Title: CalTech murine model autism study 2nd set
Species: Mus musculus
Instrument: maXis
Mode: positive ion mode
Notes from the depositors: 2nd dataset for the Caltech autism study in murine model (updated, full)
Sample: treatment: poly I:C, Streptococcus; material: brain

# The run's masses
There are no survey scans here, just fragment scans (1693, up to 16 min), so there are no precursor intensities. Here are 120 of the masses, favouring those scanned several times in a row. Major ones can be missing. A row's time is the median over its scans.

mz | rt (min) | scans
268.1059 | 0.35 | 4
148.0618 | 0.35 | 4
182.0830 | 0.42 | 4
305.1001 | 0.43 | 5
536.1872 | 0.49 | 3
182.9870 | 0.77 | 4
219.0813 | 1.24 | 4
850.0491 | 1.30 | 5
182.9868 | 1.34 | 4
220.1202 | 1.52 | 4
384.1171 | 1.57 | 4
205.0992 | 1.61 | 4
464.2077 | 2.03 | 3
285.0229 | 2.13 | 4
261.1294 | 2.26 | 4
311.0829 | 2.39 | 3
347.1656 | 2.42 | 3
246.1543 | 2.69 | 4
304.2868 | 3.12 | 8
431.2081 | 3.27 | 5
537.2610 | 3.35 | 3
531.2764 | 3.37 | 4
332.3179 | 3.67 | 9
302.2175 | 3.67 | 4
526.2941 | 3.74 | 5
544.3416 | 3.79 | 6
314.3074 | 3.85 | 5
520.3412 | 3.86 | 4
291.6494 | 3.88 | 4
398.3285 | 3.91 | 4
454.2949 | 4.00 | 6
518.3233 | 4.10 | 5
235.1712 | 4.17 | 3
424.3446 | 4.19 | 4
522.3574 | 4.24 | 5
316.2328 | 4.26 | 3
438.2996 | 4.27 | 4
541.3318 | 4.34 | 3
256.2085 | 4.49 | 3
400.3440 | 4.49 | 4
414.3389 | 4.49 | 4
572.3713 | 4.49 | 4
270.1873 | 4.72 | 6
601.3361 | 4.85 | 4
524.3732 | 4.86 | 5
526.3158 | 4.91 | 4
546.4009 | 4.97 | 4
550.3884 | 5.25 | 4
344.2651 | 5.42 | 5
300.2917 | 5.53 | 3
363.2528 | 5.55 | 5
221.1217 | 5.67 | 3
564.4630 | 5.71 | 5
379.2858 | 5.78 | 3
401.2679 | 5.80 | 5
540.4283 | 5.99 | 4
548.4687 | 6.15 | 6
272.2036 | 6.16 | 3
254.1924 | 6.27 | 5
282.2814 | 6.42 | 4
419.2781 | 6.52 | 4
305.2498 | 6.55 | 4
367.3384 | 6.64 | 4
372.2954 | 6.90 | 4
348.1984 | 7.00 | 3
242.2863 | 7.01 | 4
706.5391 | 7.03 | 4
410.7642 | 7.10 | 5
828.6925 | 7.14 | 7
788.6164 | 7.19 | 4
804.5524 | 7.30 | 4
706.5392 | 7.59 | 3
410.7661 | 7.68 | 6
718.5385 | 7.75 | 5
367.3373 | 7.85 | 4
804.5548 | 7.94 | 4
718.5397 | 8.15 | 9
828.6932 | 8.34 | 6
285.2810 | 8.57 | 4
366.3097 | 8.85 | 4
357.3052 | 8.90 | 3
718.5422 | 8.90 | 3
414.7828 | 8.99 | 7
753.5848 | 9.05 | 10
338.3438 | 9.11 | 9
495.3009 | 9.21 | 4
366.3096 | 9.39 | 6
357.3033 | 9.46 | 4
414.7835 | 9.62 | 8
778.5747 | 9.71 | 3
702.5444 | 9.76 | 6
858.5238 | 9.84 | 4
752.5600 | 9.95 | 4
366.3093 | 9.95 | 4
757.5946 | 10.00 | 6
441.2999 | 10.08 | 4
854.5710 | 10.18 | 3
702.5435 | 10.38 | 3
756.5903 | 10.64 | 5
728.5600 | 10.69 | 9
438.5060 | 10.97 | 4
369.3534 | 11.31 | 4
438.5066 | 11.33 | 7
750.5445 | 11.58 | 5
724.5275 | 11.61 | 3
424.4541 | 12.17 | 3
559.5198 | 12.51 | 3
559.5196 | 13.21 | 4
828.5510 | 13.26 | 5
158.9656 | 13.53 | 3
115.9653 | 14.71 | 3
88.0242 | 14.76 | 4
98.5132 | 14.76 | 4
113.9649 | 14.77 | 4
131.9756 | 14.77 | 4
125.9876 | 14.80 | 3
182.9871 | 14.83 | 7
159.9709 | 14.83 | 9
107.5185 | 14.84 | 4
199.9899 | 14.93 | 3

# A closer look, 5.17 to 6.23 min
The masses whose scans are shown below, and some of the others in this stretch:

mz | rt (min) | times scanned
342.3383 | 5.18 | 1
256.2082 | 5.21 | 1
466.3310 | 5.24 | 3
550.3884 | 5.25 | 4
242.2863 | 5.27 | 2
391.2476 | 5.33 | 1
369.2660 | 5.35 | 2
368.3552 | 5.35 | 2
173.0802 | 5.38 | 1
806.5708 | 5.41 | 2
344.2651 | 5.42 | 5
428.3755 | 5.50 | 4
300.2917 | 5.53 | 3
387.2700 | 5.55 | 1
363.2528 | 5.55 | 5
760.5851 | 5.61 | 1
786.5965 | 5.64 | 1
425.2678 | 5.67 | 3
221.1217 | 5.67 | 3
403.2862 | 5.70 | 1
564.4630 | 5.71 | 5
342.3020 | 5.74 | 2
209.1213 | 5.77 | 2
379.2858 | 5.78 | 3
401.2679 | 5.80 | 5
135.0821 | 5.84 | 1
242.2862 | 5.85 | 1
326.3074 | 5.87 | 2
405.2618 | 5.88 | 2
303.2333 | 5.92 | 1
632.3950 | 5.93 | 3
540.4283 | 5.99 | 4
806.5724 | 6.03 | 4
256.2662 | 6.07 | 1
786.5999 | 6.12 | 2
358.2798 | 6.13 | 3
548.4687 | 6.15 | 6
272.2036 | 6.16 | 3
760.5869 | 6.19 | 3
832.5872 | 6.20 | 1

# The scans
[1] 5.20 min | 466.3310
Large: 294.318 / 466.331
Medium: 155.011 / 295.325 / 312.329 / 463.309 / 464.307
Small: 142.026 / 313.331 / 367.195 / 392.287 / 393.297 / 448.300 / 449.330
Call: Probably LPE O-18:1, C23H48NO6P, as [M+H]+. Estimated probability 0.86.
Peaks: 142.026 = C2H9NO4P+; 155.011 = C3H8O5P+; 294.318 = C20H40N+; 312.329 = C20H42NO+; 466.331 = C23H49NO6P+ (precursor)

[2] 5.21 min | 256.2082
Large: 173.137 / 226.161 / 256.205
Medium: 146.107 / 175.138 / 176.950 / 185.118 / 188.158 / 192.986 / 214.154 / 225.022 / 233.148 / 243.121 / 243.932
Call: No annotation.

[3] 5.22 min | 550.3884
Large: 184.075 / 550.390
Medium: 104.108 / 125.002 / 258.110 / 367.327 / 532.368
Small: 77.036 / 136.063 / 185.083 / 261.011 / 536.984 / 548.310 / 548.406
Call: LPC 20:1, C28H56NO7P, [M+H]+; lysophosphatidylcholine by its class-specific fragments.
Peaks: 104.108 = C5H14NO+; 125.002 = C2H6O4P+; 184.075 = C5H15NO4P+; 185.083 = C9H13O4+; 258.110 = C8H21NO6P+; 550.390 = C28H57NO7P+ (precursor)

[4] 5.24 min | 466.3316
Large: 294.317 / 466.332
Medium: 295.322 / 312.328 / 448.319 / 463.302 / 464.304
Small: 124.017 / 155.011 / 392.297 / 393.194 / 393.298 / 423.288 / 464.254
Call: Probably LPE O-18:1, C23H48NO6P, as [M+H]+. Estimated probability 0.86.
Peaks: 124.017 = C2H7NO3P+; 155.011 = C3H8O5P+; 294.317 = C20H40N+; 312.328 = C20H42NO+; 392.297 = C20H43NO4P+; 423.288 = C21H44O6P+; 448.319 = C23H47NO5P+; 466.332 = C23H49NO6P+ (precursor)

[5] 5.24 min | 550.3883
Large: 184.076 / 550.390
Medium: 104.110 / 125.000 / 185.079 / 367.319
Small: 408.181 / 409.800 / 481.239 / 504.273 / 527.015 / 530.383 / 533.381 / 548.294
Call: C28H57NO7P+; most likely C28H56NO7P as [M+H]+. No structure assigned. A better scan would help confirm this. Estimated probability 0.70.
Peaks: 125.000 = C2H6O4P+; 550.390 = C28H57NO7P+ (precursor)

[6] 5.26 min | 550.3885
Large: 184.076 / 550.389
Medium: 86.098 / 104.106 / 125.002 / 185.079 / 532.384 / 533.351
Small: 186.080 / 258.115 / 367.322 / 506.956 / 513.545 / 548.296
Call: [M+H]+ of LPC 20:1, C28H56NO7P. Estimated probability 0.95.
Peaks: 86.098 = C5H12N+; 125.002 = C2H6O4P+; 367.322 = C23H43O3+; 532.384 = C28H55NO6P+; 550.389 = C28H57NO7P+ (precursor)

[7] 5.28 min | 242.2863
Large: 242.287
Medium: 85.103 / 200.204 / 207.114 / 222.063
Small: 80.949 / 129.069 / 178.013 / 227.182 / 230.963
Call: Tentative composition C16H36N+.

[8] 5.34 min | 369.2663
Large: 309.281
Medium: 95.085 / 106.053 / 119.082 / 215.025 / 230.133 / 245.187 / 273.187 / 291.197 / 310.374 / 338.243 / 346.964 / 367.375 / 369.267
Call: Tentative composition C21H37O5+. Estimated probability 0.66.
Peaks: 95.085 = C7H11+; 273.187 = C18H25O2+; 291.197 = C18H27O3+; 369.267 = C21H37O5+ (precursor)

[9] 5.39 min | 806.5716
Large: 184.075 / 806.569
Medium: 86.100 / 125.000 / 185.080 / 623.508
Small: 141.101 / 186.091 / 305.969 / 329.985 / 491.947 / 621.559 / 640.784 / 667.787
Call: Fragments are those of a phosphatidylcholine. Mass fits PC 38:6, C46H80NO8P, as [M+H]+.
Peaks: 125.000 = C2H6O4P+; 184.075 = C5H15NO4P+; 806.569 = C46H81NO8P+ (precursor)

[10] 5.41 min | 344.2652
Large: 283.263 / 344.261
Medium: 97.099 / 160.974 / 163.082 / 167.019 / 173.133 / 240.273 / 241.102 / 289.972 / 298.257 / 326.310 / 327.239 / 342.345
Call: Mass differences fit NH3 to 327.239.

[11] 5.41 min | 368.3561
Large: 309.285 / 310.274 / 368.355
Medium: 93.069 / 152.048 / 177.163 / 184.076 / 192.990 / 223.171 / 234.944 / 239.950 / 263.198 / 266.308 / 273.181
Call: Tentative composition C23H46NO2+. A better scan would help confirm this. Much of the strong signal is not assigned to this ion.

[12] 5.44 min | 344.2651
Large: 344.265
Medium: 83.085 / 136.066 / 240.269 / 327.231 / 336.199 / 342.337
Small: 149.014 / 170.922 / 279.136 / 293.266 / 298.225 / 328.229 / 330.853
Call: Mass differences fit C2H6O to 298.225. Fragments with one fitting formula: 83.085 C6H11+.

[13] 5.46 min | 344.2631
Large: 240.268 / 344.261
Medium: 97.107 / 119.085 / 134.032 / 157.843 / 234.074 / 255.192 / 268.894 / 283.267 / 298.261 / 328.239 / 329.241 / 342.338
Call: Mass differences fit CH2O2 to 298.261.

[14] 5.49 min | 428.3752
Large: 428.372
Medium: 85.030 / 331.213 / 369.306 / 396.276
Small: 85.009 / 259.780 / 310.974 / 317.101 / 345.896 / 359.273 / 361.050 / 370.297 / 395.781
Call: Tentative composition C25H50NO4+.

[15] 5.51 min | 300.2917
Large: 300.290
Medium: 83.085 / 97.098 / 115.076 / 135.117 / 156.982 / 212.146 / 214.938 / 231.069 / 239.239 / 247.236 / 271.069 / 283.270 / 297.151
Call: Tentative composition C18H38NO2+.

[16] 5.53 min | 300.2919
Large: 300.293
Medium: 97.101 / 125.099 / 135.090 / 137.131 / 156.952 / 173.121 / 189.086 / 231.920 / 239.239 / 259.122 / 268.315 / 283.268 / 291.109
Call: Tentative composition C18H38NO2+.

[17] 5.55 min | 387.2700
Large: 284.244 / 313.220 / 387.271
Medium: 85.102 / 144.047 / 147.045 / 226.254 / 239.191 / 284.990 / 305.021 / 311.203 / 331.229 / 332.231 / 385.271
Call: Fragments with one fitting formula: 85.102 C6H13+.

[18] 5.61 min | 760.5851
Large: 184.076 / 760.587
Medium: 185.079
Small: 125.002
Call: PC 34:1, C42H82NO8P, [M+H]+; phosphatidylcholine by its class-specific fragments.

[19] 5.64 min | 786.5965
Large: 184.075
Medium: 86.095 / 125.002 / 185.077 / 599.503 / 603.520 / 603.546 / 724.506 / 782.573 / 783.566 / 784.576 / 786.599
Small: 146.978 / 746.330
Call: Tentative composition C44H85NO8P+. Estimated probability 0.56. Likely class: Glycerophospholipids.
Peaks: 125.002 = C2H6O4P+; 786.599 = C44H85NO8P+ (precursor)

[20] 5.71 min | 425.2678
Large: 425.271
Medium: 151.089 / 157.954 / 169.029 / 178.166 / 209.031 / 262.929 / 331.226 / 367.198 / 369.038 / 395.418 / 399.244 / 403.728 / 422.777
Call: Tentative composition C20H42O7P+. A better scan would help confirm this.

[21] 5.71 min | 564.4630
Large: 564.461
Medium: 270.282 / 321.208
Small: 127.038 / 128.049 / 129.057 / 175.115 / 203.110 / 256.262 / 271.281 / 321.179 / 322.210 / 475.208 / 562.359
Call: Ranked ion formulas (unconfirmed): C34H62NO5+ 0.41.

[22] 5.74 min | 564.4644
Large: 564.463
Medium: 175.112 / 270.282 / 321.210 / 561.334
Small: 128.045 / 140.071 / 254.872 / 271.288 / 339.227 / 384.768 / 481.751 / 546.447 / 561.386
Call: Ranked ion formulas (unconfirmed): C34H62NO5+ 0.28.

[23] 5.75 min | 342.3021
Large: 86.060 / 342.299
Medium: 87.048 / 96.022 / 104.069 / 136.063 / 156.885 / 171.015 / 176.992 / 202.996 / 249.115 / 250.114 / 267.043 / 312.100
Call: [M+H]+ of C20H39NO3; a weak lead is GABA-C16:0, CCCCCCCCCCCCCCCC(=O)NCCCC(=O)O or something close to it. Estimated probability 0.54.
Peaks: 86.060 = C4H8NO+; 342.299 = C20H40NO3+ (precursor)

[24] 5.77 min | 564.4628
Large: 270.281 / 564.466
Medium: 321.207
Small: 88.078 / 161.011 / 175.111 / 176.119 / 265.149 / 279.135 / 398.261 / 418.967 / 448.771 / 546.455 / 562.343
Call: Mass differences fit H2O to 546.455. Fragments with one fitting formula: 88.078 C4H10NO+.

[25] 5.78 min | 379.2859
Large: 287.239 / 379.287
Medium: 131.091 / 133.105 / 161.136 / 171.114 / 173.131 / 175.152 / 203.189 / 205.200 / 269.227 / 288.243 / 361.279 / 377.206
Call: Tentative composition C23H39O4+.

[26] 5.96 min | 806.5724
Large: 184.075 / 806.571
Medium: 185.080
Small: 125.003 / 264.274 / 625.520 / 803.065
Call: Level 3: PC 38:6 | C46H80NO8P | [M+H]+.

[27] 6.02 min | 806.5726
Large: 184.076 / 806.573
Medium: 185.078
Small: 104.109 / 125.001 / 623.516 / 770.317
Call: Lipid: PC 38:6 (C46H80NO8P, [M+H]+). Sum composition; the individual chains are not resolved.
Peaks: 125.001 = C2H6O4P+; 806.573 = C46H81NO8P+ (precursor)

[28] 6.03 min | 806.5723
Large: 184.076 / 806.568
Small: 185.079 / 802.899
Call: Fragments are those of a phosphatidylcholine. Mass fits PC 38:6, C46H80NO8P, as [M+H]+.

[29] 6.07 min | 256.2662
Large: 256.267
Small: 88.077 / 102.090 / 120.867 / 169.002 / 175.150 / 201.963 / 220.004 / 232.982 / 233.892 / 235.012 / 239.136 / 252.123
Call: Tentative composition C16H34NO+. A better scan would help confirm this.

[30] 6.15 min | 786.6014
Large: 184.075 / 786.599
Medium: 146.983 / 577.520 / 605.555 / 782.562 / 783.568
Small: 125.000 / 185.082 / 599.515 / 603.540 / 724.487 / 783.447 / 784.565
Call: Composition C44H85NO8P+; not identified further. Estimated probability 0.97. Likely class: Glycerophospholipids.
Peaks: 184.075 = C5H15NO4P+; 185.082 = C9H13O4+; 605.555 = C39H73O4+; 786.599 = C44H85NO8P+ (precursor)

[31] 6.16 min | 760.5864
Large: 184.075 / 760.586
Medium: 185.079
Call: C42H83NO8P+; most likely C42H82NO8P as [M+H]+. No structure assigned. Estimated probability 0.94. Likely class: Glycerophospholipids.

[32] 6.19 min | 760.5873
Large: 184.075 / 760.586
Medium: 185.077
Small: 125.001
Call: [M+H]+ of PC 34:1, C42H82NO8P (rule-based lipid annotation). Sum composition; the individual chains are not resolved.
Peaks: 184.075 = C5H15NO4P+; 760.586 = C42H83NO8P+ (precursor)

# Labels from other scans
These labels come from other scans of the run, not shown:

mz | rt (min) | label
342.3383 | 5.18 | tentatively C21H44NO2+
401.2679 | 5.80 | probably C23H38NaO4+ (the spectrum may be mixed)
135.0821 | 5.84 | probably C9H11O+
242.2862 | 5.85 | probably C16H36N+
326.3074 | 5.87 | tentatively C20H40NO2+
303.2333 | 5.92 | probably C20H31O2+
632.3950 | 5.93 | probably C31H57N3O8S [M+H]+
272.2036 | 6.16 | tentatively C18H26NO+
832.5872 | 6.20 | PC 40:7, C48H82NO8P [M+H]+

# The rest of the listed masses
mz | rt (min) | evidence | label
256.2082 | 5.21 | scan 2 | no label
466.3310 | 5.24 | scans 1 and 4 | likely LPE O-18:1, C23H48NO6P [M+H]+
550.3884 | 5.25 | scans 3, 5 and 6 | LPC 20:1, C28H56NO7P [M+H]+
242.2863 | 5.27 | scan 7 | tentatively C16H36N+
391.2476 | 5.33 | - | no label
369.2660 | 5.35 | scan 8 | tentatively C21H37O5+
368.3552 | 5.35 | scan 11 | tentatively C23H46NO2+ (the spectrum may be mixed)
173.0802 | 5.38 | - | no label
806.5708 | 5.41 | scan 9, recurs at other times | PC 38:6, C46H80NO8P [M+H]+ (perhaps background, or a peak's tail)
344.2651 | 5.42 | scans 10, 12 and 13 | no label
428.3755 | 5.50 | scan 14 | tentatively C25H50NO4+
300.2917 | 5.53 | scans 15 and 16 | tentatively C18H38NO2+
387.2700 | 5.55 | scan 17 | no label
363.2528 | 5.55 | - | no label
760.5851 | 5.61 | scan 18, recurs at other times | PC 34:1, C42H82NO8P [M+H]+ (perhaps background, or a peak's tail)
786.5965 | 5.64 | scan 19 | tentatively C44H85NO8P+
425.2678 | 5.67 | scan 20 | tentatively C20H42O7P+
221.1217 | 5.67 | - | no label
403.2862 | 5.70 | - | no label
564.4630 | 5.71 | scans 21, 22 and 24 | no label
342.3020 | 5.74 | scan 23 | tentatively GABA-C16:0 or an isomer, C20H39NO3 [M+H]+
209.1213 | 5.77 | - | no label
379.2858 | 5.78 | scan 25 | tentatively C23H39O4+
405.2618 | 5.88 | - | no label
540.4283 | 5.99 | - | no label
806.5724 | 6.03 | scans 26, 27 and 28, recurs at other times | PC 38:6, C46H80NO8P [M+H]+ (perhaps background, or a peak's tail)
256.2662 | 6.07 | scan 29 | tentatively C16H34NO+
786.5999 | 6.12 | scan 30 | C44H85NO8P+
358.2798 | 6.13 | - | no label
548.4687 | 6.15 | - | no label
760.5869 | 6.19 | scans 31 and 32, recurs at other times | PC 34:1, C42H82NO8P [M+H]+ (perhaps background, or a peak's tail)